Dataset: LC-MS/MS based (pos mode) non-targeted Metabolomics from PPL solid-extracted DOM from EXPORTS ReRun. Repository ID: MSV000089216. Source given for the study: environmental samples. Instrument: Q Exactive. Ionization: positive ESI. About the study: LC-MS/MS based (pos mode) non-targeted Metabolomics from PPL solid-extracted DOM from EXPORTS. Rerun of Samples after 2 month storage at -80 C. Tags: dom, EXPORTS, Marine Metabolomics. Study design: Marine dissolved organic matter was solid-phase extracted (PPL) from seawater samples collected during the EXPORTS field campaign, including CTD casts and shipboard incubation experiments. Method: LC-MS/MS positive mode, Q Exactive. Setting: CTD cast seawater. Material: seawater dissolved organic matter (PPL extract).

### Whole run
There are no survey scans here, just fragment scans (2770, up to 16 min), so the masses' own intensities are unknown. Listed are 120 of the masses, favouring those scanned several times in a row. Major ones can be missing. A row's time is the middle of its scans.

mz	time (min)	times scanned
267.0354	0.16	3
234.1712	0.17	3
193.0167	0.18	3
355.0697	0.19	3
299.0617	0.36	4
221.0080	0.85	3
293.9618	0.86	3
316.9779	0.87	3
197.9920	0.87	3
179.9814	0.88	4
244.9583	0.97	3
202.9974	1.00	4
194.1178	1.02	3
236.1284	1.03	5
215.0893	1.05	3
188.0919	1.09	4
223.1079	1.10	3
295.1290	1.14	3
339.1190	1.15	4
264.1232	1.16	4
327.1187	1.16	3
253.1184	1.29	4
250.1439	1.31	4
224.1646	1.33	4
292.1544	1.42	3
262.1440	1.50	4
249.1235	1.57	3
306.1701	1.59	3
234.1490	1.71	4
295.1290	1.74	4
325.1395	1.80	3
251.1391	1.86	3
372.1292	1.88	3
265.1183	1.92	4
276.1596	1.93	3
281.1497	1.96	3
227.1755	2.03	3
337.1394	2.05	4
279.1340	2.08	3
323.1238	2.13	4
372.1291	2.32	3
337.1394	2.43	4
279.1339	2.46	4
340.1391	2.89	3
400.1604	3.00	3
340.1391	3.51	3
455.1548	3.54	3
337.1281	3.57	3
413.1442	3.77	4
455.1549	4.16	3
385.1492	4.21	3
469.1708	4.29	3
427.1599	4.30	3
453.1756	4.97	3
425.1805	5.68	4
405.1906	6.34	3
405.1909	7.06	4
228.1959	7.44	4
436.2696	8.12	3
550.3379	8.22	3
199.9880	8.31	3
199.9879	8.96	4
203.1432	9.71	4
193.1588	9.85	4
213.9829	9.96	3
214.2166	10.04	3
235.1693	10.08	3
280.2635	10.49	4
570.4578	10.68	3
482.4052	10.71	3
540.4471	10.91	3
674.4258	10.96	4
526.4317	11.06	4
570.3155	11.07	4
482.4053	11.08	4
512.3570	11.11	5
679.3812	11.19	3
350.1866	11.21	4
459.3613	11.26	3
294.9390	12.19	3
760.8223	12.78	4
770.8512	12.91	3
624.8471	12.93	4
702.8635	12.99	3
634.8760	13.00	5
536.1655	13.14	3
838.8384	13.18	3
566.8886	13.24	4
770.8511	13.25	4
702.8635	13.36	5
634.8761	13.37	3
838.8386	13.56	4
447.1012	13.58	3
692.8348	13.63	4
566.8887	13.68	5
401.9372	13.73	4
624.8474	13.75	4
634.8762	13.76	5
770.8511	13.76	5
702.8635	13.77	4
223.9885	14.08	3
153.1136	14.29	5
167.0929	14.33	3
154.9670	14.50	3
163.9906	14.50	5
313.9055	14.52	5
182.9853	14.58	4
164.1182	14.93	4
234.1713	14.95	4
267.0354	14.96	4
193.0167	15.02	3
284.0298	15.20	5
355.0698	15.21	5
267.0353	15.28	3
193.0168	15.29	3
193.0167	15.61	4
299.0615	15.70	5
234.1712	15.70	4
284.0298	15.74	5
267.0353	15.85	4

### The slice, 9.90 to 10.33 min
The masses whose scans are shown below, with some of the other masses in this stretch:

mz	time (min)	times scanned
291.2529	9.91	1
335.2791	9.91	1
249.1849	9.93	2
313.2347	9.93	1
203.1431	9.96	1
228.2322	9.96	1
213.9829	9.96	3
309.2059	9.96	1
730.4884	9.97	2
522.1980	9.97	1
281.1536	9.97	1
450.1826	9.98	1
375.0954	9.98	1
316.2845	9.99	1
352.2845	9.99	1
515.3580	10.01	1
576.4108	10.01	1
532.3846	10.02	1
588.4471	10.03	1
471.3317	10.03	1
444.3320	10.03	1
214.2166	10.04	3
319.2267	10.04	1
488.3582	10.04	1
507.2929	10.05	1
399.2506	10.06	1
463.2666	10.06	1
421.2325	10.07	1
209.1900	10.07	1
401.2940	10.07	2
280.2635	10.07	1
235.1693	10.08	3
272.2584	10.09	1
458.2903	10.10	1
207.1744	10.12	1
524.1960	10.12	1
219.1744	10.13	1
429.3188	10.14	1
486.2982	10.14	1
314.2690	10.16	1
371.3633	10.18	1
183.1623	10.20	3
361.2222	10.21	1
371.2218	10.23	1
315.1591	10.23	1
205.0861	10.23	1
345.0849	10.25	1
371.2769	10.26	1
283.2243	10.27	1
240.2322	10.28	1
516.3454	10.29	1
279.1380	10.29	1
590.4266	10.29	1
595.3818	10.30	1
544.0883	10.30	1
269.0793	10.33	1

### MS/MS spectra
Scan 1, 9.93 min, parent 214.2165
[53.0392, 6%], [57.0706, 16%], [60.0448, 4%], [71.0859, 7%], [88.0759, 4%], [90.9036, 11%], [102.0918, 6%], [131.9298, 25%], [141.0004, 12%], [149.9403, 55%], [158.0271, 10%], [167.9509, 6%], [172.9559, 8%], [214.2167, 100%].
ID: Likely formula C13H27NO ([M+H]+, ion C13H28NO+).

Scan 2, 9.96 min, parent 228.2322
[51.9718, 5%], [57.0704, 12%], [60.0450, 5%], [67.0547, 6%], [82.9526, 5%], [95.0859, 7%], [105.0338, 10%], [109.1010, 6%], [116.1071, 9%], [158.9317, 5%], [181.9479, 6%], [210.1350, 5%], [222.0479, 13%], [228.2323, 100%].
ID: Best ion formula, uncertain: C14H30NO+.

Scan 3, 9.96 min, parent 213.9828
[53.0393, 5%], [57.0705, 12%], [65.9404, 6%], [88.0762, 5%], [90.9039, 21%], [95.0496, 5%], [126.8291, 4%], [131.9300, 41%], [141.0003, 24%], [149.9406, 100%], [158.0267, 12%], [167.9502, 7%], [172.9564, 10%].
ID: Reads as inorganic or metal-containing ion. A better scan would help confirm this.

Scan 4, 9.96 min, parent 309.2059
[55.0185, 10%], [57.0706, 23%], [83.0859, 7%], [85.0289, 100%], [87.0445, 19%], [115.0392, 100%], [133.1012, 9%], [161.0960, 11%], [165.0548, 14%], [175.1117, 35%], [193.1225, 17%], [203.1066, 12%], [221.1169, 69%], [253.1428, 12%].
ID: Likely formula C18H28O4 ([M+H]+, ion C18H29O4+).
Fragment ions: 55.0185 C3H3O+ | 57.0706 C4H9+ | 83.0859 C6H11+ | 85.0289 C4H5O2+ | 87.0445 C4H7O2+ | 115.0392 C5H7O3+ | 133.1012 C10H13+ | 161.0960 C11H13O+ | 165.0548 C9H9O3+ | 175.1117 C12H15O+ | 193.1225 C12H17O2+

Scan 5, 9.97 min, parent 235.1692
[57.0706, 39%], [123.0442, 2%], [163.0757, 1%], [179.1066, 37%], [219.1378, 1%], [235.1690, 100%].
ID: [M+H]+ of C15H22O2, probably 3,5-Ditert-butyl-4-hydroxybenzaldehyde, CC(C)(C)c1cc(C=O)cc(C(C)(C)C)c1O.
Fragment ions: 57.0706 C4H9+ | 123.0442 C7H7O2+ | 179.1066 C11H15O2+ loss of C4H8 | 235.1690 precursor
Structure candidates for C15H22O2 [M+H]+, most likely first: 0.88 3,5-Ditert-butyl-4-hydroxybenzaldehyde, CC(C)(C)c1cc(C=O)cc(C(C)(C)C)c1O | 0.06 3,5-Di-tert-butylsalicylaldehyde, CC(C)(C)c1cc(C=O)c(O)c(C(C)(C)C)c1 | 0.06 other

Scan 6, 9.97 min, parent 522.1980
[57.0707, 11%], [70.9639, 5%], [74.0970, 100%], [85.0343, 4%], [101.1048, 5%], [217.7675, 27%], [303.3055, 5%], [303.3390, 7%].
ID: Low-mass fragments fit 74.0970 C4H12N+. Tentative formulas, best first: C25H32NO11+, score 0.09. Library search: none.

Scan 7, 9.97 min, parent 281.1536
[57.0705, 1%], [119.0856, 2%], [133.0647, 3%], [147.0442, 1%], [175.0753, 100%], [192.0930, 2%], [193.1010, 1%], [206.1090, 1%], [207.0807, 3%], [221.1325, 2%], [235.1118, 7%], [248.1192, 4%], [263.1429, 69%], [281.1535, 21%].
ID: Likely formula C19H20O2 ([M+H]+, ion C19H21O2+).
Fragment ions: 175.0753 C11H11O2+ | 235.1118 C17H15O+ loss of C2H6O | 281.1535 precursor

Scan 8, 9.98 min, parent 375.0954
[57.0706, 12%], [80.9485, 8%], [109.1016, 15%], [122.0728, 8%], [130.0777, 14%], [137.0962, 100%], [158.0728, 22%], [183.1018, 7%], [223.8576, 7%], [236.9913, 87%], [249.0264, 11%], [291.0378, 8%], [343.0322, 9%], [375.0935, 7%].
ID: Low-mass fragments fit 137.0962 C9H13O+, 109.1016 C8H13+. Tentative formulas, best first: C19H16N2NaO5+, score 0.12. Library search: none.

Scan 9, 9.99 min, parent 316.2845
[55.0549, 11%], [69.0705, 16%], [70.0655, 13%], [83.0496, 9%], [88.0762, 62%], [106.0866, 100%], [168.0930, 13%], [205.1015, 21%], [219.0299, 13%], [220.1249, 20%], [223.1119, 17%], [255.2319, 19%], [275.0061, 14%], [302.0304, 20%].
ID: Likely formula C18H37NO3 ([M+H]+, ion C18H38NO3+).
Fragment ions: 55.0549 C4H7+ | 69.0705 C5H9+ | 70.0655 C4H8N+ | 83.0496 C5H7O+ | 88.0762 C4H10NO+ | 106.0866 C4H12NO2+ | 255.2319 C16H31O2+ loss of C2H7NO

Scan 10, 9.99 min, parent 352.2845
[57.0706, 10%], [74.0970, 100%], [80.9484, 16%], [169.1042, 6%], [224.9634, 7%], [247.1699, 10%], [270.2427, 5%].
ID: Ion formula C21H38NO3+; adduct and structure open.
Fragment ions: 57.0706 C4H9+ | 270.2427 C16H32NO2+ loss of C5H6O

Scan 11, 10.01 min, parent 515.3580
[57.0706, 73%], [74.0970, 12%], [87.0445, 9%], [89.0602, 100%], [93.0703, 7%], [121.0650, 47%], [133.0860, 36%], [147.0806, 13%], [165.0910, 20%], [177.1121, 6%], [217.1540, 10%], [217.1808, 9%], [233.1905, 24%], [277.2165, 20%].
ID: [M+H]+ of C28H50O8, probably CC(C)(C)CC(C)(C)c1ccc(OCCOCCOCCOCCOCCOCCOCCO)cc1.
Fragment ions: 57.0706 C4H9+ | 87.0445 C4H7O2+ | 93.0703 C7H9+ | 121.0650 C8H9O+ | 147.0806 C10H11O+ | 165.0910 C10H13O2+ | 217.1808 C12H25O3+ | 233.1905 C16H25O+ | 277.2165 C18H29O2+
Structure candidates for C28H50O8 [M+H]+, most likely first: 0.72 CC(C)(C)CC(C)(C)c1ccc(OCCOCCOCCOCCOCCOCCOCCO)cc1 | 0.28 other

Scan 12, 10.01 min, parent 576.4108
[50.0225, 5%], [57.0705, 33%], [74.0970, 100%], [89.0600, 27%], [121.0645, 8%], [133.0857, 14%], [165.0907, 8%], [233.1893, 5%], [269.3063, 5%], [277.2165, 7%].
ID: Ion formula C30H58NO9+; adduct and structure open. A better scan would help confirm this.
Fragment ions: 57.0705 C4H9+ | 89.0600 C4H9O2+ | 121.0645 C8H9O+ | 133.0857 C6H13O3+ | 165.0907 C10H13O2+ | 277.2165 C18H29O2+

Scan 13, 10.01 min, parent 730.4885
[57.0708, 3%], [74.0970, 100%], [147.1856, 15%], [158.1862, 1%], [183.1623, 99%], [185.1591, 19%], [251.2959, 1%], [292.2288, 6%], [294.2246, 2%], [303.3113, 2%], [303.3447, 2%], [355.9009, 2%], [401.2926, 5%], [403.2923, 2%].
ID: Low-mass fragments fit 74.0970 C4H12N+. Tentative formulas, best first: C42H68NO9+, score 0.43. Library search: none.

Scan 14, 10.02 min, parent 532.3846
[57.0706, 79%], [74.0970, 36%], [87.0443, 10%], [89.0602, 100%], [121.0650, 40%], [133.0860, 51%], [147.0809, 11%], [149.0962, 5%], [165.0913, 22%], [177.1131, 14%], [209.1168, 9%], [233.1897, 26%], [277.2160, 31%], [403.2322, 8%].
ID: Appears at about the same time as scan 11, and the two masses fit one molecule, C28H50O8, as [M+H]+ there and [M+NH4]+ here. That would make the ion C28H54NO8+.
Fragment ions: 57.0706 C4H9+ | 87.0443 C4H7O2+ | 121.0650 C8H9O+ | 147.0809 C10H11O+ | 149.0962 C10H13O+ | 165.0913 C10H13O2+

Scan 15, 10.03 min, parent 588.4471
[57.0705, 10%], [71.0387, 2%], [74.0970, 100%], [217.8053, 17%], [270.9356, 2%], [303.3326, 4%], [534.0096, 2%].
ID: Low-mass fragments fit 74.0970 C4H12N+, 57.0705 C4H9+. Tentative formulas, best first: C32H62NO8+, score 0.45. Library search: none.

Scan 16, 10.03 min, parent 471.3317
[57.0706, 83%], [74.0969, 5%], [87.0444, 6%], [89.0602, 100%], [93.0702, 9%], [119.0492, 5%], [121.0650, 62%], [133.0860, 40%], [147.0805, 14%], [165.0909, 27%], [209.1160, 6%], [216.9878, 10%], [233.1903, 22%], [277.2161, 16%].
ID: [M+H]+ of C26H46O7, probably CC(C)(C)CC(C)(C)c1ccc(OCCOCCOCCOCCOCCOCCO)cc1. Likely class: Benzene and substituted derivatives.
Fragment ions: 57.0706 C4H9+ | 87.0444 C4H7O2+ | 93.0702 C7H9+ | 119.0492 C8H7O+ | 121.0650 C8H9O+ | 147.0805 C10H11O+ | 165.0909 C10H13O2+ | 233.1903 C16H25O+
Structure candidates for C26H46O7 [M+H]+, most likely first: 0.77 CC(C)(C)CC(C)(C)c1ccc(OCCOCCOCCOCCOCCOCCO)cc1 | 0.23 other

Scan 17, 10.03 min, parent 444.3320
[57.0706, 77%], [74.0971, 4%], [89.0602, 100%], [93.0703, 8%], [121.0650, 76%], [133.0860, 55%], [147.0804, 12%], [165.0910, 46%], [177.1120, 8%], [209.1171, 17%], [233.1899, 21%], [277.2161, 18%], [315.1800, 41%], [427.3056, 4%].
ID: [M+NH4]+ of C24H42O6, probably CC(C)(C)CC(C)(C)c1ccc(OCCOCCOCCOCCOCCO)cc1.
Fragment ions: 57.0706 C4H9+ | 93.0703 C7H9+ | 121.0650 C8H9O+ | 147.0804 C10H11O+ | 165.0910 C10H13O2+ | 209.1171 C12H17O3+ | 233.1899 C16H25O+ | 427.3056 C24H43O6+ loss of NH3
Structure candidates for C24H42O6 [M+NH4]+, most likely first: 0.77 CC(C)(C)CC(C)(C)c1ccc(OCCOCCOCCOCCOCCO)cc1 | 0.23 other

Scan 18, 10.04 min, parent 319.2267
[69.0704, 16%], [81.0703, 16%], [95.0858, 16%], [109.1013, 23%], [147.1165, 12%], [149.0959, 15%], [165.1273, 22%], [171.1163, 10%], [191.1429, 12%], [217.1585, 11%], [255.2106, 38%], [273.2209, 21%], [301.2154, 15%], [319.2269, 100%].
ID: Likely formula C20H30O3 ([M+H]+, ion C20H31O3+). Likely class: Prenol lipids.
Fragment ions: 69.0704 C5H9+ | 81.0703 C6H9+ | 95.0858 C7H11+ | 109.1013 C8H13+ | 147.1165 C11H15+ | 149.0959 C10H13O+ | 165.1273 C11H17O+ | 191.1429 C13H19O+ | 217.1585 C15H21O+ | 255.2106 C19H27+ loss of CH2O2 + H2O | 319.2269 precursor

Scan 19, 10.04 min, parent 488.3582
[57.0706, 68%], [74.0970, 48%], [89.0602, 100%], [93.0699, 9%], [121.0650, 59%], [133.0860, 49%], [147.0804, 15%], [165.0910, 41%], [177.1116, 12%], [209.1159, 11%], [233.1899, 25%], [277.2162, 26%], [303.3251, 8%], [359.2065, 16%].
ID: Appears at about the same time as scan 16, and together they fit one molecule, C26H46O7, as [M+H]+ there and [M+NH4]+ here. That would make the ion C26H50NO7+.
Fragment ions: 57.0706 C4H9+ | 93.0699 C7H9+ | 121.0650 C8H9O+ | 147.0804 C10H11O+ | 165.0910 C10H13O2+ | 233.1899 C16H25O+

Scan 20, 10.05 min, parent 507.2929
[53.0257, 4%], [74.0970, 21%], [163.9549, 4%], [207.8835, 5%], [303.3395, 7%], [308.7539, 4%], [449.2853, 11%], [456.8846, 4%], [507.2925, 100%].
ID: Ion formula C26H44NaO8+; adduct and structure open. This ion alone may not settle the call.

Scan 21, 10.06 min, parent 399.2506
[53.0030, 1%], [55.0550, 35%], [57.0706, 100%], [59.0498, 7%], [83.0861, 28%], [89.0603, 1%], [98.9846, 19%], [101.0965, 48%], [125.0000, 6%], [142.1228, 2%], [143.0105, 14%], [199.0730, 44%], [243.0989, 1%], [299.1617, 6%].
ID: [M+H]+, C18H39O7P, CCCCOCCOP(=O)(OCCOCCCC)OCCOCCCC, Tri(butoxyethyl)phosphate [level 2].
Fragment ions: 53.0030 C3HO+ | 55.0550 C4H7+ | 57.0706 C4H9+ | 59.0498 C3H7O+ | 83.0861 C6H11+ | 89.0603 C4H9O2+ | 98.9846 H4O4P+ | 101.0965 C6H13O+ | 125.0000 C2H6O4P+ | 143.0105 C2H8O5P+ | 199.0730 C6H16O5P+

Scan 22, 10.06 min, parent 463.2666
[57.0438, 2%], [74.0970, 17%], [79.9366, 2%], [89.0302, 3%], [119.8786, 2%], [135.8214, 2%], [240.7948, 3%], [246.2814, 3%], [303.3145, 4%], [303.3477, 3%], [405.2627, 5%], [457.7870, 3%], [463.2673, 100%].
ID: Best ion formula, uncertain: C22H35N6O5+. A better scan would help confirm this.

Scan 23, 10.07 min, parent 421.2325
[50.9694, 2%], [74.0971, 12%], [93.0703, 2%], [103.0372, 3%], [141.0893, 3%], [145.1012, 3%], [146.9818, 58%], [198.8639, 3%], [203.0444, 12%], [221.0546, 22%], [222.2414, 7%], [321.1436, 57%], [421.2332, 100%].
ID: Appears at about the same time as scan 21, and the two masses fit one molecule, C18H39O7P, as [M+H]+ there and [M+Na]+ here. That would make the ion C18H39NaO7P+.

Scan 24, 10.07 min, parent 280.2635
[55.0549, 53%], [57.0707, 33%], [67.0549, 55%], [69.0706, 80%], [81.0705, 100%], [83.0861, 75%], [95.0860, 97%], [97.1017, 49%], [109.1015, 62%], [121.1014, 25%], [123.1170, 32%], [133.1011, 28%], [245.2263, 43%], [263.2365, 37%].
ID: A weak lead: FA 18:2 amide, C18H33NO, [M+H]+.
Fragment ions: 55.0549 C4H7+ | 57.0707 C4H9+ | 67.0549 C5H7+ | 69.0706 C5H9+ | 81.0705 C6H9+ | 83.0861 C6H11+ | 95.0860 C7H11+ | 97.1017 C7H13+ | 109.1015 C8H13+ | 121.1014 C9H13+ | 123.1170 C9H15+ | 133.1011 C10H13+ | 245.2263 C18H29+ loss of H2O + NH3

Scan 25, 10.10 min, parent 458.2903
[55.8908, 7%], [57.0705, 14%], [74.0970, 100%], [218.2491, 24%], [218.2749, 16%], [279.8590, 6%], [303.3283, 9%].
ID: Best ion formula, uncertain: C27H40NO5+.
Fragment ions: 57.0705 C4H9+ | 74.0970 C4H12N+
Structure candidates for C27H39NO5 [M+H]+, most likely first: 0.11 CCN(CC)Cc1cc(C2CCC3(CC2)OOC2(OO3)C3CC4CC(C3)CC2C4)ccc1O | 0.89 other

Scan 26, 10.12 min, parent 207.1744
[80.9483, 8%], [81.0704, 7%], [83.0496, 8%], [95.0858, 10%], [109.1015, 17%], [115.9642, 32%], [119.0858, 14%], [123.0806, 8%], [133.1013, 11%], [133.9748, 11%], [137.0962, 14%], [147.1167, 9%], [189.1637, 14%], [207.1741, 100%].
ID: Likely formula C14H22O ([M+H]+, ion C14H23O+).
Fragment ions: 81.0704 C6H9+ | 83.0496 C5H7O+ | 95.0858 C7H11+ | 109.1015 C8H13+ loss of C6H10O | 119.0858 C9H11+ loss of C5H12O | 123.0806 C8H11O+ loss of C6H12 | 133.1013 C10H13+ loss of C4H10O | 137.0962 C9H13O+ loss of C5H10 | 147.1167 C11H15+ loss of C3H8O | 189.1637 C14H21+ loss of H2O | 207.1741 precursor

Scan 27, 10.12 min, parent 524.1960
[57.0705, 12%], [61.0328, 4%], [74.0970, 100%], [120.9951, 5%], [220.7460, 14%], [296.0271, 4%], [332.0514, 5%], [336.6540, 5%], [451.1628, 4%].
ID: Low-mass fragments fit 74.0970 C4H12N+, 57.0705 C4H9+. Formula: undetermined. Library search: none.

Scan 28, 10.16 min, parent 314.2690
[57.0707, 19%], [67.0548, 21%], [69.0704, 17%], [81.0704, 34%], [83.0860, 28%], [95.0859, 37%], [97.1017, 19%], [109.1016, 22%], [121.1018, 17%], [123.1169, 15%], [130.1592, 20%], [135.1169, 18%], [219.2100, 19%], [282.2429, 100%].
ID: Likely formula C18H35NO3 ([M+H]+, ion C18H36NO3+).
Fragment ions: 57.0707 C4H9+ | 67.0548 C5H7+ | 69.0704 C5H9+ | 81.0704 C6H9+ | 83.0860 C6H11+ | 95.0859 C7H11+ | 97.1017 C7H13+ | 109.1016 C8H13+ | 121.1018 C9H13+ | 123.1169 C9H15+ | 130.1592 C8H20N+ | 135.1169 C10H15+ | 282.2429 C17H32NO2+ loss of CH4O

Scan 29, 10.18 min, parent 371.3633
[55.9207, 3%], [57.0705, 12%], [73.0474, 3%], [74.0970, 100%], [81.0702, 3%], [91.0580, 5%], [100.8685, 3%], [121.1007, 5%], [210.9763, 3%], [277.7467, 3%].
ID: Best ion formula, uncertain: C22H47N2O2+.
Fragment ions: 57.0705 C4H9+ | 74.0970 C4H12N+ | 121.1007 C9H13+

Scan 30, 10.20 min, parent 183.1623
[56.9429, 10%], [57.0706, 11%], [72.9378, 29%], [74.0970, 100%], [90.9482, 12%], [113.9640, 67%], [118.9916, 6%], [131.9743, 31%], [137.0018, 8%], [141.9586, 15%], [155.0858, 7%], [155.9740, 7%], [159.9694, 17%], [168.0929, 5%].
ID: Low-mass fragments fit 74.0970 C4H12N+. Formula: undetermined. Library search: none.

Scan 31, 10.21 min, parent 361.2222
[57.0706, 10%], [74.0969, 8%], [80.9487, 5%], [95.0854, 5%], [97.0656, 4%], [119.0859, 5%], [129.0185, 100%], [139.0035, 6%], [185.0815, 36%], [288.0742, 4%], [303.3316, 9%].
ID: [M+H]+ of C18H32O7, probably Tributyl citrate, CCCCOC(=O)CC(O)(CC(=O)OCCCC)C(=O)OCCCC. Likely class: Carboxylic acids and derivatives.
Fragment ions: 57.0706 C4H9+ | 95.0854 C7H11+ | 97.0656 C6H9O+ | 119.0859 C9H11+ | 129.0185 C5H5O4+ | 185.0815 C9H13O4+
Structure candidates for C18H32O7 [M+H]+, most likely first: 0.80 Tributyl citrate, CCCCOC(=O)CC(O)(CC(=O)OCCCC)C(=O)OCCCC | 0.05 tris(2-methylpropyl) 2-hydroxypropane-1,2,3-tricarboxylate, CC(C)COC(=O)CC(O)(CC(=O)OCC(C)C)C(=O)OCC(C)C | 0.15 other

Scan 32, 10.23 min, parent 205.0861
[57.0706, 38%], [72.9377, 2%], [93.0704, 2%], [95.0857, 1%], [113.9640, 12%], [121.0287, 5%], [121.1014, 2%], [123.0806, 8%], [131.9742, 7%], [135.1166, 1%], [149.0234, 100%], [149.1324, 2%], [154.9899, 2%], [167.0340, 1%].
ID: [M+H-H2O]+ of C12H14O4; best candidate, uncertain: Monobutyl phthalate, CCCCOC(=O)c1ccccc1C(=O)O. Likely class: Benzene and substituted derivatives.
Fragment ions: 57.0706 C4H9+ | 121.0287 C7H5O2+ loss of C5H8O | 123.0806 C8H11O+ loss of C4H2O2 | 149.0234 C8H5O3+ loss of C4H8
Structure candidates for C12H14O4 [M+H-H2O]+, most likely first: 0.55 Monobutyl phthalate, CCCCOC(=O)c1ccccc1C(=O)O | 0.45 other

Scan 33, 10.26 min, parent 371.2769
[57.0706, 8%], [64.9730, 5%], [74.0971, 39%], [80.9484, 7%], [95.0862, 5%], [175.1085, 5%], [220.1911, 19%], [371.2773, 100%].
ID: Ion formula C19H40NaO5+; adduct and structure open. This ion alone may not settle the call.

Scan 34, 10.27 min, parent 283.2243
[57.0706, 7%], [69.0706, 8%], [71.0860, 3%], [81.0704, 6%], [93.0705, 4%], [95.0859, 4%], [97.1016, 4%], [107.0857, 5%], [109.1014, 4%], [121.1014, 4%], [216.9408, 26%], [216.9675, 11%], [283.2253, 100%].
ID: Likely formula C15H32O3 ([M+Na]+, ion C15H32NaO3+). This ion alone may not settle the call.
Fragment ions: 57.0706 C4H9+ | 69.0706 C5H9+ | 71.0860 C5H11+ | 81.0704 C6H9+ | 93.0705 C7H9+ | 95.0859 C7H11+ | 97.1016 C7H13+ | 107.0857 C8H11+ | 109.1014 C8H13+ | 121.1014 C9H13+ | 283.2253 precursor

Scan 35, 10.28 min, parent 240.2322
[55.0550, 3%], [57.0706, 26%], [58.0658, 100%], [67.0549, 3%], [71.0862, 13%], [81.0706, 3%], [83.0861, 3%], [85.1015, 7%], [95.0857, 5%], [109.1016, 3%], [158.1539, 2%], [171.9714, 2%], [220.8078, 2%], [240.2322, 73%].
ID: Likely formula C15H29NO ([M+H]+, ion C15H30NO+).
Fragment ions: 57.0706 C4H9+ | 58.0658 C3H8N+ | 71.0862 C5H11+ | 85.1015 C6H13+ | 95.0857 C7H11+ | 240.2322 precursor

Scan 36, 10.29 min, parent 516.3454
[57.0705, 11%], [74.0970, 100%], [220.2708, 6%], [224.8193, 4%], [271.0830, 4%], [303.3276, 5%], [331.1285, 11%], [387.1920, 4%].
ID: Low-mass fragments fit 74.0970 C4H12N+, 57.0705 C4H9+. Tentative formulas, best first: C27H51NO6P+, score 0.40. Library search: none.

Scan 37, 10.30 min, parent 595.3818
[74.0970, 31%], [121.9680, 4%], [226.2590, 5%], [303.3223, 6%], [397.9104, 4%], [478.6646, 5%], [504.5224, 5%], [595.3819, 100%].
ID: Ion formula C31H56NaO9+; adduct and structure open. This ion alone may not settle the call.

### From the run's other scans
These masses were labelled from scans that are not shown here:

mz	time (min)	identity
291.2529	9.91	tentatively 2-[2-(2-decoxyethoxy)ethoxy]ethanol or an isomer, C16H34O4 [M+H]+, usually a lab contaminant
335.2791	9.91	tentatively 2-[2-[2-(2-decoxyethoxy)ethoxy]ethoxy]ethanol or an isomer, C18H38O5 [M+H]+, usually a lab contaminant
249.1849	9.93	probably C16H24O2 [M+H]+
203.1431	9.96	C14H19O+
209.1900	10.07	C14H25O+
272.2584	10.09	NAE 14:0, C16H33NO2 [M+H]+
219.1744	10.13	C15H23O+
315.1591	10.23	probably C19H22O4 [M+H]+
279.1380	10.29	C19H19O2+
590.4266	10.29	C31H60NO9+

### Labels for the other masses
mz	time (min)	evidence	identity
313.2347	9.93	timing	probably [M+Na]+ of the molecule that gives 291.2529 (tentatively 2-[2-(2-decoxyethoxy)ethoxy]ethanol or an isomer), usually a lab contaminant
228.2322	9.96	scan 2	tentatively C14H30NO+
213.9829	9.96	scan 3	probably an inorganic or metal-containing ion
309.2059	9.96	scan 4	probably C18H28O4 [M+H]+
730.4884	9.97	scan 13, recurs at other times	unassigned (perhaps background, or a peak's tail)
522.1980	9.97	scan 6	unassigned
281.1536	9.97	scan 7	probably C19H20O2 [M+H]+
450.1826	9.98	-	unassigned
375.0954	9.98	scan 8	unassigned
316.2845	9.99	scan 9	probably C18H37NO3 [M+H]+
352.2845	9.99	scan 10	C21H38NO3+
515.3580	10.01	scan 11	likely CC(C)(C)CC(C)(C)c1ccc(OCCOCCOCCOCCOCCOCCOCCO)cc1, C28H50O8 [M+H]+, usually a lab contaminant
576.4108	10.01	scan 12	probably C30H58NO9+
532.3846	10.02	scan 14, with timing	probably [M+NH4]+ of the molecule that gives 515.3580 (C28H50O8), usually a lab contaminant
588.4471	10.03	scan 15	unassigned
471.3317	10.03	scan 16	likely CC(C)(C)CC(C)(C)c1ccc(OCCOCCOCCOCCOCCOCCO)cc1, C26H46O7 [M+H]+, usually a lab contaminant
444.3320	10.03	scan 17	likely CC(C)(C)CC(C)(C)c1ccc(OCCOCCOCCOCCOCCO)cc1, C24H42O6 [M+NH4]+, usually a lab contaminant
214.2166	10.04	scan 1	probably C13H27NO [M+H]+
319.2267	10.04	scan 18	probably C20H30O3 [M+H]+
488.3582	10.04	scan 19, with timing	probably [M+NH4]+ of the molecule that gives 471.3317 (C26H46O7), usually a lab contaminant
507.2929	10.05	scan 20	probably C26H44NaO8+
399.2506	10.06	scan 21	putatively Tri(butoxyethyl)phosphate, C18H39O7P [M+H]+, usually a lab contaminant
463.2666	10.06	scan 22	tentatively C22H35N6O5+
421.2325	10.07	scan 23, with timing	probably [M+Na]+ of the molecule that gives 399.2506 (putatively Tri(butoxyethyl)phosphate), usually a lab contaminant
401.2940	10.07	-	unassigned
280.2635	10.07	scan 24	tentatively FA 18:2 amide, C18H33NO [M+H]+
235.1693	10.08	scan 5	likely 3,5-Ditert-butyl-4-hydroxybenzaldehyde, C15H22O2 [M+H]+, usually a lab contaminant
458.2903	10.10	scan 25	tentatively C27H40NO5+
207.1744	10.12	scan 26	probably C14H22O [M+H]+
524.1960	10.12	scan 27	unassigned
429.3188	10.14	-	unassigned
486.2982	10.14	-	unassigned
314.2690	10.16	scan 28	probably C18H35NO3 [M+H]+
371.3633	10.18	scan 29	tentatively C22H47N2O2+
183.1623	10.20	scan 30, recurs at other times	unassigned (perhaps background, or a peak's tail)
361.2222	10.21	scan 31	likely Tributyl citrate, C18H32O7 [M+H]+, usually a lab contaminant
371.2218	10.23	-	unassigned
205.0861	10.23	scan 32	tentatively Monobutyl phthalate, C12H14O4 [M+H-H2O]+, usually a lab contaminant
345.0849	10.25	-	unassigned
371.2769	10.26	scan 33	probably C19H40NaO5+
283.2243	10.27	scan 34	probably C15H32O3 [M+Na]+
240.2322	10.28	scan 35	probably C15H29NO [M+H]+
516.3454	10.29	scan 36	unassigned
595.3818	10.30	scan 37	probably C31H56NaO9+
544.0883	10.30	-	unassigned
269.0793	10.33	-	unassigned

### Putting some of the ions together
- At 9.91 min, 2 masses probably come from one molecule, tentatively 2-[2-(2-decoxyethoxy)ethoxy]ethanol or an isomer (C16H34O4), usually a lab contaminant: 291.2529 [M+H]+ and 313.2347 [M+Na]+.
- At 10.01 min, 2 masses probably come from one molecule, likely CC(C)(C)CC(C)(C)c1ccc(OCCOCCOCCOCCOCCOCCOCCO)cc1 (C28H50O8), usually a lab contaminant: 515.3580 [M+H]+ and 532.3846 [M+NH4]+.
- At 10.03 min, 2 masses probably come from one molecule, likely CC(C)(C)CC(C)(C)c1ccc(OCCOCCOCCOCCOCCOCCO)cc1 (C26H46O7), usually a lab contaminant: 471.3317 [M+H]+ and 488.3582 [M+NH4]+.
- At 10.06 min, 2 masses probably come from one molecule, putatively Tri(butoxyethyl)phosphate (C18H39O7P), usually a lab contaminant: 399.2506 [M+H]+ and 421.2325 [M+Na]+.